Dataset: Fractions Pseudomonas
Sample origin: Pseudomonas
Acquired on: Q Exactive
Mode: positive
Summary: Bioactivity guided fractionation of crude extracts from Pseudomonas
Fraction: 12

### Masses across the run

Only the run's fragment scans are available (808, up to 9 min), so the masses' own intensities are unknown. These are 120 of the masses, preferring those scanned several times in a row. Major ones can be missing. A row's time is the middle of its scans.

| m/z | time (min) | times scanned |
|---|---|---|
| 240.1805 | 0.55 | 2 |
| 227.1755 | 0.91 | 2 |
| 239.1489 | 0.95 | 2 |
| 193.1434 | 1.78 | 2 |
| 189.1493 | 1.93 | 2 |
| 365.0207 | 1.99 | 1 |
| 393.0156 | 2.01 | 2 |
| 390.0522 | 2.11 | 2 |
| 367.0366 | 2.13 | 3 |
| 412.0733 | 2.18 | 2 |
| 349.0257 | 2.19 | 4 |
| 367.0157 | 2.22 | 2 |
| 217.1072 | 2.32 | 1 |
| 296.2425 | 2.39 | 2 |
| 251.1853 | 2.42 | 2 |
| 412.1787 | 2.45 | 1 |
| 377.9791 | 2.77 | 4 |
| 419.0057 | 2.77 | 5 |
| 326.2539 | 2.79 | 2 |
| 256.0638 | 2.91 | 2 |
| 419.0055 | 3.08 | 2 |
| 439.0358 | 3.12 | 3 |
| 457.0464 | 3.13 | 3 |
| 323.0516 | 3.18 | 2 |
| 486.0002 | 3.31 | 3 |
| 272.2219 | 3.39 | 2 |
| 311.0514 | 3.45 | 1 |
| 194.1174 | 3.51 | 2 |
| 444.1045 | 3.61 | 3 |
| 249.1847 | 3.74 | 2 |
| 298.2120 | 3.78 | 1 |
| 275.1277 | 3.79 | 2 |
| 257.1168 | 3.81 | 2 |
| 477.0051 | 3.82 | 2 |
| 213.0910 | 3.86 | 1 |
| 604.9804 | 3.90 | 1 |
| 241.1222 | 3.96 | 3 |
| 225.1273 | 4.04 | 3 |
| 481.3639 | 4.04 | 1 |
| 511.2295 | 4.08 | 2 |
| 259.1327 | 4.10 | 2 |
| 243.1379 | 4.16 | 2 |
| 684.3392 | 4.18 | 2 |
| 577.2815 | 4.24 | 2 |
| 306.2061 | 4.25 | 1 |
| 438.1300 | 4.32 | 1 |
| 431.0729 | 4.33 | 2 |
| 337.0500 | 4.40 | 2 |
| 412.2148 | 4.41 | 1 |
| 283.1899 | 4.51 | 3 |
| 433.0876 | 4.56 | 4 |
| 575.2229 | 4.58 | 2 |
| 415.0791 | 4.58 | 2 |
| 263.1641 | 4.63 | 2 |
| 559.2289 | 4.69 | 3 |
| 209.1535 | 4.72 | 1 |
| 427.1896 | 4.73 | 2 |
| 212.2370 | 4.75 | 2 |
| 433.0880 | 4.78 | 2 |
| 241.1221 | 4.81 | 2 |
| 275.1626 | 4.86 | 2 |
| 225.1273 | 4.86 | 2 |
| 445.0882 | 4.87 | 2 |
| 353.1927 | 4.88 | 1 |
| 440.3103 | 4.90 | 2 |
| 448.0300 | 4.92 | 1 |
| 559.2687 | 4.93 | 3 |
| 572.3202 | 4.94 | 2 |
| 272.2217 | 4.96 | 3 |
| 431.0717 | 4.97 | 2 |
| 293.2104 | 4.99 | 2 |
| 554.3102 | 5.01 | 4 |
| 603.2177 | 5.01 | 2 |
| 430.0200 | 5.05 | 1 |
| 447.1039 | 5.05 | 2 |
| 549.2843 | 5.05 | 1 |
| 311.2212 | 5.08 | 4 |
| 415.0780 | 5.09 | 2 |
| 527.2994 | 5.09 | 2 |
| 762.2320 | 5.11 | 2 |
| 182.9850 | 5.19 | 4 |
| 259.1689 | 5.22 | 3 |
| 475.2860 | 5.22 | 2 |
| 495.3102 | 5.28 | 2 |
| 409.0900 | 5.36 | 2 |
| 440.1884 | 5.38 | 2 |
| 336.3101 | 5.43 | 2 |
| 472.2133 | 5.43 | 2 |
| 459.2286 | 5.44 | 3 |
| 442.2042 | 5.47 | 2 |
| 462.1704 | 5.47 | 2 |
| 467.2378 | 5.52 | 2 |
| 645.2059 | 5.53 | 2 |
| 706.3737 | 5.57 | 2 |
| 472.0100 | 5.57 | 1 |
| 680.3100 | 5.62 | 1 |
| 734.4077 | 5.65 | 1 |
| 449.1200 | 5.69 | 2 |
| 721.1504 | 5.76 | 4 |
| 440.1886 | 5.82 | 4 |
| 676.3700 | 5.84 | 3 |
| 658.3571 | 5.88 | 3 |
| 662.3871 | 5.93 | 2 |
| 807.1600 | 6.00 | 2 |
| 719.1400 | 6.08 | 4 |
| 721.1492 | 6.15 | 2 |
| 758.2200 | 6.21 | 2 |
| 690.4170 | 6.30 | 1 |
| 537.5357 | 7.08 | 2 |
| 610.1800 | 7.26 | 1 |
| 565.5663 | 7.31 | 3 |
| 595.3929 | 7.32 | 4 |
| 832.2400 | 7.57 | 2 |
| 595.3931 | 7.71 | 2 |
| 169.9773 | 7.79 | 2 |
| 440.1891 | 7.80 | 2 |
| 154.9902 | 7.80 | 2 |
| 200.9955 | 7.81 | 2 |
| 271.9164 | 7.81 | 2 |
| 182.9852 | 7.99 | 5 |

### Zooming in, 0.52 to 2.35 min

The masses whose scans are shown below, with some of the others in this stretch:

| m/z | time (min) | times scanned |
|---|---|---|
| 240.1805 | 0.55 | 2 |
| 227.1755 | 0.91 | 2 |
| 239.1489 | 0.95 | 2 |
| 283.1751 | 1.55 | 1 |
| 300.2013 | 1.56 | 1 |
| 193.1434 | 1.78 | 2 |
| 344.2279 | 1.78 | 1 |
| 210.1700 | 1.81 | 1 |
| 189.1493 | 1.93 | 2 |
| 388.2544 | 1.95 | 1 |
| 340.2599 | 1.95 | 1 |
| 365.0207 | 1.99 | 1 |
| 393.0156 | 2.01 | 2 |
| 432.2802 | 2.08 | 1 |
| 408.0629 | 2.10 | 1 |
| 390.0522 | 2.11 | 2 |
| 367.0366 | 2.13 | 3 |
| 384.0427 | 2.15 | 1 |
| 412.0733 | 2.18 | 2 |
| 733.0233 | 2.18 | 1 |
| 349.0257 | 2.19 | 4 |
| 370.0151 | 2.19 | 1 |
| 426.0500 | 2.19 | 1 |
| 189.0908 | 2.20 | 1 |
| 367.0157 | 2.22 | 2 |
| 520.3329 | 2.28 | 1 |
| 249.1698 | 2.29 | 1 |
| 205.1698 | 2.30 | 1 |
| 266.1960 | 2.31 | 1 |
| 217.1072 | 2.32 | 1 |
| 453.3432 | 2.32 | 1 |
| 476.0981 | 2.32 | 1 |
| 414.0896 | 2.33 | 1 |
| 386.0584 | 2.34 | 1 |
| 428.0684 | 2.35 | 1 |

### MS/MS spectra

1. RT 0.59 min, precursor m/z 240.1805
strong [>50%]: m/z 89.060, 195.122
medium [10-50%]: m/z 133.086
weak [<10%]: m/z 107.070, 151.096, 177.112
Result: Likely 3,6,9,12-Tetraoxatetradecan-1-ol, CCOCCOCCOCCOCCO (C10H22O5, [M+NH4]+). Confidence 0.73. Likely class: Organooxygen compounds.
Fragment ions:
195.122: C8H19O5+ (C2H7N lost)
177.112: C8H17O4+
151.096: C6H15O4+ (*OCCOCCOCCO)
107.070: C4H11O3+ (*OCCOCCO)
89.060: C4H9O2+
Candidates for C10H22O5 [M+NH4]+, with the chance of each:
3,6,9,12-Tetraoxatetradecan-1-ol, CCOCCOCCOCCOCCO 73%
none of these 27%

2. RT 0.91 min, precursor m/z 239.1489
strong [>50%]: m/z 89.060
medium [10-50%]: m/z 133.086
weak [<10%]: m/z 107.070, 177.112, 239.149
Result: Likely pentaethylene glycol, OCCOCCOCCOCCOCCO (C10H22O6, [M+H]+). Confidence 0.90.
Fragment ions:
239.149: precursor
133.086: C6H13O3+ (*CCOCCOCCO)
89.060: C4H9O2+ (*CCOCCO)
Candidates for C10H22O6 [M+H]+, with the chance of each:
pentaethylene glycol, OCCOCCOCCOCCOCCO 90%
none of these 10%

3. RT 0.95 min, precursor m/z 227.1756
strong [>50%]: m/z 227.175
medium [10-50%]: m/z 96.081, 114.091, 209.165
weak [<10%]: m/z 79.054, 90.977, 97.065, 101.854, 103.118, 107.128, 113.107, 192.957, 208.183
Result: Ion formula C12H23N2O2+; adduct and structure open. Confidence 0.99.
Fragment ions:
227.175: precursor
209.165: C12H21N2O+ (H2O lost)
114.091: C6H12NO+
113.107: C6H13N2+
97.065: C6H9O+
96.081: C6H10N+
79.054: C6H7+

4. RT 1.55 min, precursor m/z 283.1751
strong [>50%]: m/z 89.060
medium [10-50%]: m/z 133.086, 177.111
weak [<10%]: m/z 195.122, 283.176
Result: Likely Hexaethylene glycol, OCCOCCOCCOCCOCCOCCO (C12H26O7, [M+H]+). Confidence 0.83. Likely class: Organooxygen compounds.
Fragment ions:
283.176: precursor
177.111: C8H17O4+ (*CCOCCOCCOCCO)
133.086: C6H13O3+ (*CCOCCOCCO)
89.060: C4H9O2+ (*CCOCCO)
Candidates for C12H26O7 [M+H]+, with the chance of each:
Hexaethylene glycol, OCCOCCOCCOCCOCCOCCO 83%
none of these 17%

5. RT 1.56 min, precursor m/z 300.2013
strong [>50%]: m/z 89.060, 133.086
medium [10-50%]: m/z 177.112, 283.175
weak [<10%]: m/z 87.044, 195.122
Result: Comes out with scan 4, and together they fit one molecule, C12H26O7, as [M+H]+ there and [M+NH4]+ here. [M+NH4]+ of C12H26O7: Hexaethylene glycol, OCCOCCOCCOCCOCCOCCO. Confidence 0.95. Likely class: Organooxygen compounds.
Fragment ions:
283.175: C12H27O7+ (NH3 lost)
195.122: C8H19O5+ (*OCCOCCOCCOCCO)
133.086: C6H13O3+ (*CCOCCOCCO)
89.060: C4H9O2+ (*CCOCCO)
Candidates for C12H26O7 [M+NH4]+, with the chance of each:
Hexaethylene glycol, OCCOCCOCCOCCOCCOCCO 95%
none of these 5%

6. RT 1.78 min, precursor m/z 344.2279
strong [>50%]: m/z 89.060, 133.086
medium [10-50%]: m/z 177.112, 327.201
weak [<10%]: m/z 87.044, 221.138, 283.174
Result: [M+NH4]+ of C14H30O8: heptaethylene glycol, OCCOCCOCCOCCOCCOCCOCCO. Confidence 0.96.
Fragment ions:
327.201: C14H31O8+ (NH3 lost)
177.112: C8H17O4+ (*CCOCCOCCOCCO)
133.086: C6H13O3+ (*CCOCCOCCO)
89.060: C4H9O2+ (*CCOCCO)
Candidates for C14H30O8 [M+NH4]+, with the chance of each:
heptaethylene glycol, OCCOCCOCCOCCOCCOCCOCCO 96%
none of these 4%

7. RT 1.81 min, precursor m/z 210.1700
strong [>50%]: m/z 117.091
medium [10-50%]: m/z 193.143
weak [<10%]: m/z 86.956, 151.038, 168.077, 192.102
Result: Ion C9H24NO4+, likely [M+NH4]+ of C9H20O4; structure open. Confidence 0.97.
Fragment ions:
193.143: C9H21O4+ (NH3 lost)
117.091: C6H13O2+
Candidates for C9H20O4 [M+NH4]+, with the chance of each:
1-[2-(2-hydroxypropoxy)propoxy]propan-2-ol, CC(O)COCC(C)OCC(C)O 12%
3-[3-(3-hydroxypropoxy)propoxy]propan-1-ol, OCCCOCCCOCCCO 8%
none of these 80%

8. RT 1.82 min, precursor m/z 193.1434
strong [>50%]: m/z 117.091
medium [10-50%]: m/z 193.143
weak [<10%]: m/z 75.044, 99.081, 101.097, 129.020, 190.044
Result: Comes out with scan 7, and the two masses fit one molecule, C9H20O4, as [M+NH4]+ there and [M+H]+ here. That would make the ion C9H21O4+.
Fragment ions:
193.143: precursor
117.091: C6H13O2+ (C3H8O2 lost)
101.097: C6H13O+ (C3H8O3 lost)
99.081: C6H11O+

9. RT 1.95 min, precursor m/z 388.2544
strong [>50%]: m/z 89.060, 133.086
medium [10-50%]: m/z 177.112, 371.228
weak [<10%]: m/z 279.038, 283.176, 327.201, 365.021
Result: [M+NH4]+ of C16H34O9: Octaethylene glycol, OCCOCCOCCOCCOCCOCCOCCOCCO. Confidence 0.91. Likely class: Organooxygen compounds.
Fragment ions:
371.228: C16H35O9+ (NH3 lost)
177.112: C8H17O4+ (*CCOCCOCCOCCO)
133.086: C6H13O3+ (*CCOCCOCCO)
89.060: C4H9O2+ (*CCOCCO)
Candidates for C16H34O9 [M+NH4]+, with the chance of each:
Octaethylene glycol, OCCOCCOCCOCCOCCOCCOCCOCCO 91%
none of these 9%

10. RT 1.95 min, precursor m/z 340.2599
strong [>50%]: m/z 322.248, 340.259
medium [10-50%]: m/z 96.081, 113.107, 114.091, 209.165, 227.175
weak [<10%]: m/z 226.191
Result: [M+H]+ of C18H33N3O3; best candidate, uncertain: O=C1CCCCCNC(=O)CCCCCNC(=O)CCCCCN1. Confidence 0.64. Likely class: Lactams.
Fragment ions:
340.259: precursor
322.248: C18H32N3O2+ (H2O lost)
227.175: C12H23N2O2+
226.191: C12H24N3O+
209.165: C12H21N2O+
114.091: C6H12NO+
113.107: C6H13N2+
96.081: C6H10N+
Candidates for C18H33N3O3 [M+H]+, with the chance of each:
O=C1CCCCCNC(=O)CCCCCNC(=O)CCCCCN1 64%
none of these 36%

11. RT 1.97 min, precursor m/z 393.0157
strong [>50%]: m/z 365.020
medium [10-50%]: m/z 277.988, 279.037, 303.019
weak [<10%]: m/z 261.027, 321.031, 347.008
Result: Mass differences fit CO to 365.020. Candidate ion formulas, none certain: C13H14ClN2O8S+, score 0.22.

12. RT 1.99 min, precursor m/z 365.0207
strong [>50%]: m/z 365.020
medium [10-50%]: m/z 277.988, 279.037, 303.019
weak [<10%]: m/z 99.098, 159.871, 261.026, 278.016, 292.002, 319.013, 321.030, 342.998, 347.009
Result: Mass differences fit CO2 to 321.030. Candidate ion formulas, none certain: C12H14ClN2O7S+, score 0.18; C16H10N2NaO5S+, score 0.13.

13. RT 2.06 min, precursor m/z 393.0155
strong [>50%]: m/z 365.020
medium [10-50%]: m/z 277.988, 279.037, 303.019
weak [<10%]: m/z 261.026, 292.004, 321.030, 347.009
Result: Mass differences fit CO to 365.020. Candidate ion formulas, none certain: C13H14ClN2O8S+, score 0.24.

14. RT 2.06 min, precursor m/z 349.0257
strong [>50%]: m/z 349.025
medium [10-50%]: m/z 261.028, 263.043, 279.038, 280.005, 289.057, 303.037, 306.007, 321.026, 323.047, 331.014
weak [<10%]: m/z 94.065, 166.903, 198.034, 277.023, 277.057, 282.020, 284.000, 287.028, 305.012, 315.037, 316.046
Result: Mass differences fit H2O to 331.014, H2S to 315.037. Small ions: 94.065 C6H8N+.

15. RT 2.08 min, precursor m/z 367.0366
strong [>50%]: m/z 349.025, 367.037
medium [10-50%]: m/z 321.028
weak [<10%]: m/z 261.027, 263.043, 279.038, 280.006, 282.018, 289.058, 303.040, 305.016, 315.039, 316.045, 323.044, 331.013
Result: Mass differences fit H2O to 349.025. Candidate ion formulas, none certain: C16H10F3N2O3S+, score 0.69. Top candidate: [M+H]+ of C16H9F3N2O3S. If C16H10F3N2O3S+: assigned product ions: 349.025 C16H8F3N2O2S+, 289.058 C15H8F3N2O+, 263.043 C13H6F3N2O+.

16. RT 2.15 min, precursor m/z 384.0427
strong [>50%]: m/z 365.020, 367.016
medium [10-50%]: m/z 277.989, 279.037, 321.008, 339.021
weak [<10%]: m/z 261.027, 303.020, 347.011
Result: Mass differences fit NH3 to 367.016, CH3NO to 339.021. Candidate ion formulas, none certain: C14H17Cl2FNO6+, score 0.10.

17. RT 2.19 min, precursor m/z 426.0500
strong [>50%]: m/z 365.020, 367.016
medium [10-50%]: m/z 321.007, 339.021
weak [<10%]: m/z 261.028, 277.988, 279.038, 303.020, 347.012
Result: Candidate ion formulas, none certain: C12H21NNaO10S2+, score 0.29.

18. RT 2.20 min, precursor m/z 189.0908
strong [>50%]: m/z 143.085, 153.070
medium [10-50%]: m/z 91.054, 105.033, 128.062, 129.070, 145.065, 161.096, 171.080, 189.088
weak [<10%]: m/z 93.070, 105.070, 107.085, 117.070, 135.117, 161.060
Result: Ion formula C12H13O2+; adduct and structure open. Confidence 1.00.
Fragment ions:
171.080: C12H11O+ (H2O lost)
161.096: C11H13O+ (CO lost)
161.060: C10H9O2+ (C2H4 lost)
153.070: C12H9+ (2 H2O lost)
145.065: C10H9O+ (C2H4O lost)
143.085: C11H11+ (CH2O2 lost)
129.070: C10H9+ (C2H4O2 lost)
128.062: C10H8+•
107.085: C8H11+ (C4H2O2 lost)
105.033: C7H5O+ (C5H8O lost)
91.054: C7H7+ (C5H6O2 lost)

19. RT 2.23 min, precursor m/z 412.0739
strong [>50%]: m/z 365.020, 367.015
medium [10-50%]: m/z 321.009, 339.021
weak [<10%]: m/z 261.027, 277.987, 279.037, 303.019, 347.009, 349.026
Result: Mass differences fit C2H7N to 367.015. Candidate ion formulas, none certain: C13H18NO14+, score 0.11.

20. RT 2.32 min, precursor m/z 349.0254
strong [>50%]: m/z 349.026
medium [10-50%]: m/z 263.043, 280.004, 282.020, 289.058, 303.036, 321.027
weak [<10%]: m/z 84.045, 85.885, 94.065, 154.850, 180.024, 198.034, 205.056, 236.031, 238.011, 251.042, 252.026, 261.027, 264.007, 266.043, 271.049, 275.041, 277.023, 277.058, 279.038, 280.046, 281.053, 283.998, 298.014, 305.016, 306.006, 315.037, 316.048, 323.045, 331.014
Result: Mass differences fit H2O to 331.014, H2S to 315.037. Small ions: 94.065 C6H8N+.

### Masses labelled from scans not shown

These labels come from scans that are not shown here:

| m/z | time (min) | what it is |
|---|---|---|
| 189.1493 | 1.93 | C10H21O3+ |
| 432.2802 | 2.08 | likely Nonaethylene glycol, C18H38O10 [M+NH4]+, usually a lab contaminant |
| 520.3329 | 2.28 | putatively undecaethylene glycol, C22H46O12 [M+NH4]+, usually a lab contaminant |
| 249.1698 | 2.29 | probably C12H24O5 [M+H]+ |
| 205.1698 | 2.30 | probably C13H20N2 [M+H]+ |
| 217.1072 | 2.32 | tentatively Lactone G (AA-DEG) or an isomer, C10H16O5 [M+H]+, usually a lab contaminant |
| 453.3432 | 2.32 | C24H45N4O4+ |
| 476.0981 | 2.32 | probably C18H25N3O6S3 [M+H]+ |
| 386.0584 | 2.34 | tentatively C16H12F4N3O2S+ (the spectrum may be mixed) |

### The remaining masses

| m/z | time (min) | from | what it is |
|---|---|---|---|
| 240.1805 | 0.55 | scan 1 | likely 3,6,9,12-Tetraoxatetradecan-1-ol, C10H22O5 [M+NH4]+, usually a lab contaminant |
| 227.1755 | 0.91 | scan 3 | C12H23N2O2+ |
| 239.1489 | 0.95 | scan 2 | likely pentaethylene glycol, C10H22O6 [M+H]+, usually a lab contaminant |
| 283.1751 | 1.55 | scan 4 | likely Hexaethylene glycol, C12H26O7 [M+H]+, usually a lab contaminant |
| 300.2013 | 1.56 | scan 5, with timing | probably [M+NH4]+ of the molecule that gives 283.1751 (likely Hexaethylene glycol), usually a lab contaminant |
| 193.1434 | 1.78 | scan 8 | probably C9H20O4 [M+H]+ |
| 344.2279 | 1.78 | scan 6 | heptaethylene glycol, C14H30O8 [M+NH4]+, usually a lab contaminant |
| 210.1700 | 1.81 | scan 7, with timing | probably [M+NH4]+ of the molecule that gives 193.1434 (C9H20O4) |
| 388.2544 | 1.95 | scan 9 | Octaethylene glycol, C16H34O9 [M+NH4]+, usually a lab contaminant |
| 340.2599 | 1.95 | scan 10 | tentatively O=C1CCCCCNC(=O)CCCCCNC(=O)CCCCCN1, C18H33N3O3 [M+H]+, usually a lab contaminant |
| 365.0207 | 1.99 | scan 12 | not assigned |
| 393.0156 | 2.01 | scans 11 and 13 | not assigned |
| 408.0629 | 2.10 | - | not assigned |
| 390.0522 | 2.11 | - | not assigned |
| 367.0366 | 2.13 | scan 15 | not assigned |
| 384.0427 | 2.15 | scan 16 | not assigned |
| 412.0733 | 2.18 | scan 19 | not assigned |
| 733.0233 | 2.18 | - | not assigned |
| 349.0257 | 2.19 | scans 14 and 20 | not assigned |
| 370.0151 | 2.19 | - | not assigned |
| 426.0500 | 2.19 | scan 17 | not assigned |
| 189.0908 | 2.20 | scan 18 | C12H13O2+ |
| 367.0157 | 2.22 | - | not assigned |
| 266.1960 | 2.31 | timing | probably [M+NH4]+ of the molecule that gives 249.1698 (C12H24O5) |
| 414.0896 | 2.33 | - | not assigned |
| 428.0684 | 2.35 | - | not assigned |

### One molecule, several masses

- At 1.55 min, 2 masses probably come from one molecule, likely Hexaethylene glycol (C12H26O7), usually a lab contaminant: 283.1751 [M+H]+ and 300.2013 [M+NH4]+.
- At 1.78 min, 2 masses probably come from one molecule, C9H20O4: 193.1434 [M+H]+ and 210.1700 [M+NH4]+.
- At 2.29 min, 2 masses probably come from one molecule, C12H24O5: 249.1698 [M+H]+ and 266.1960 [M+NH4]+.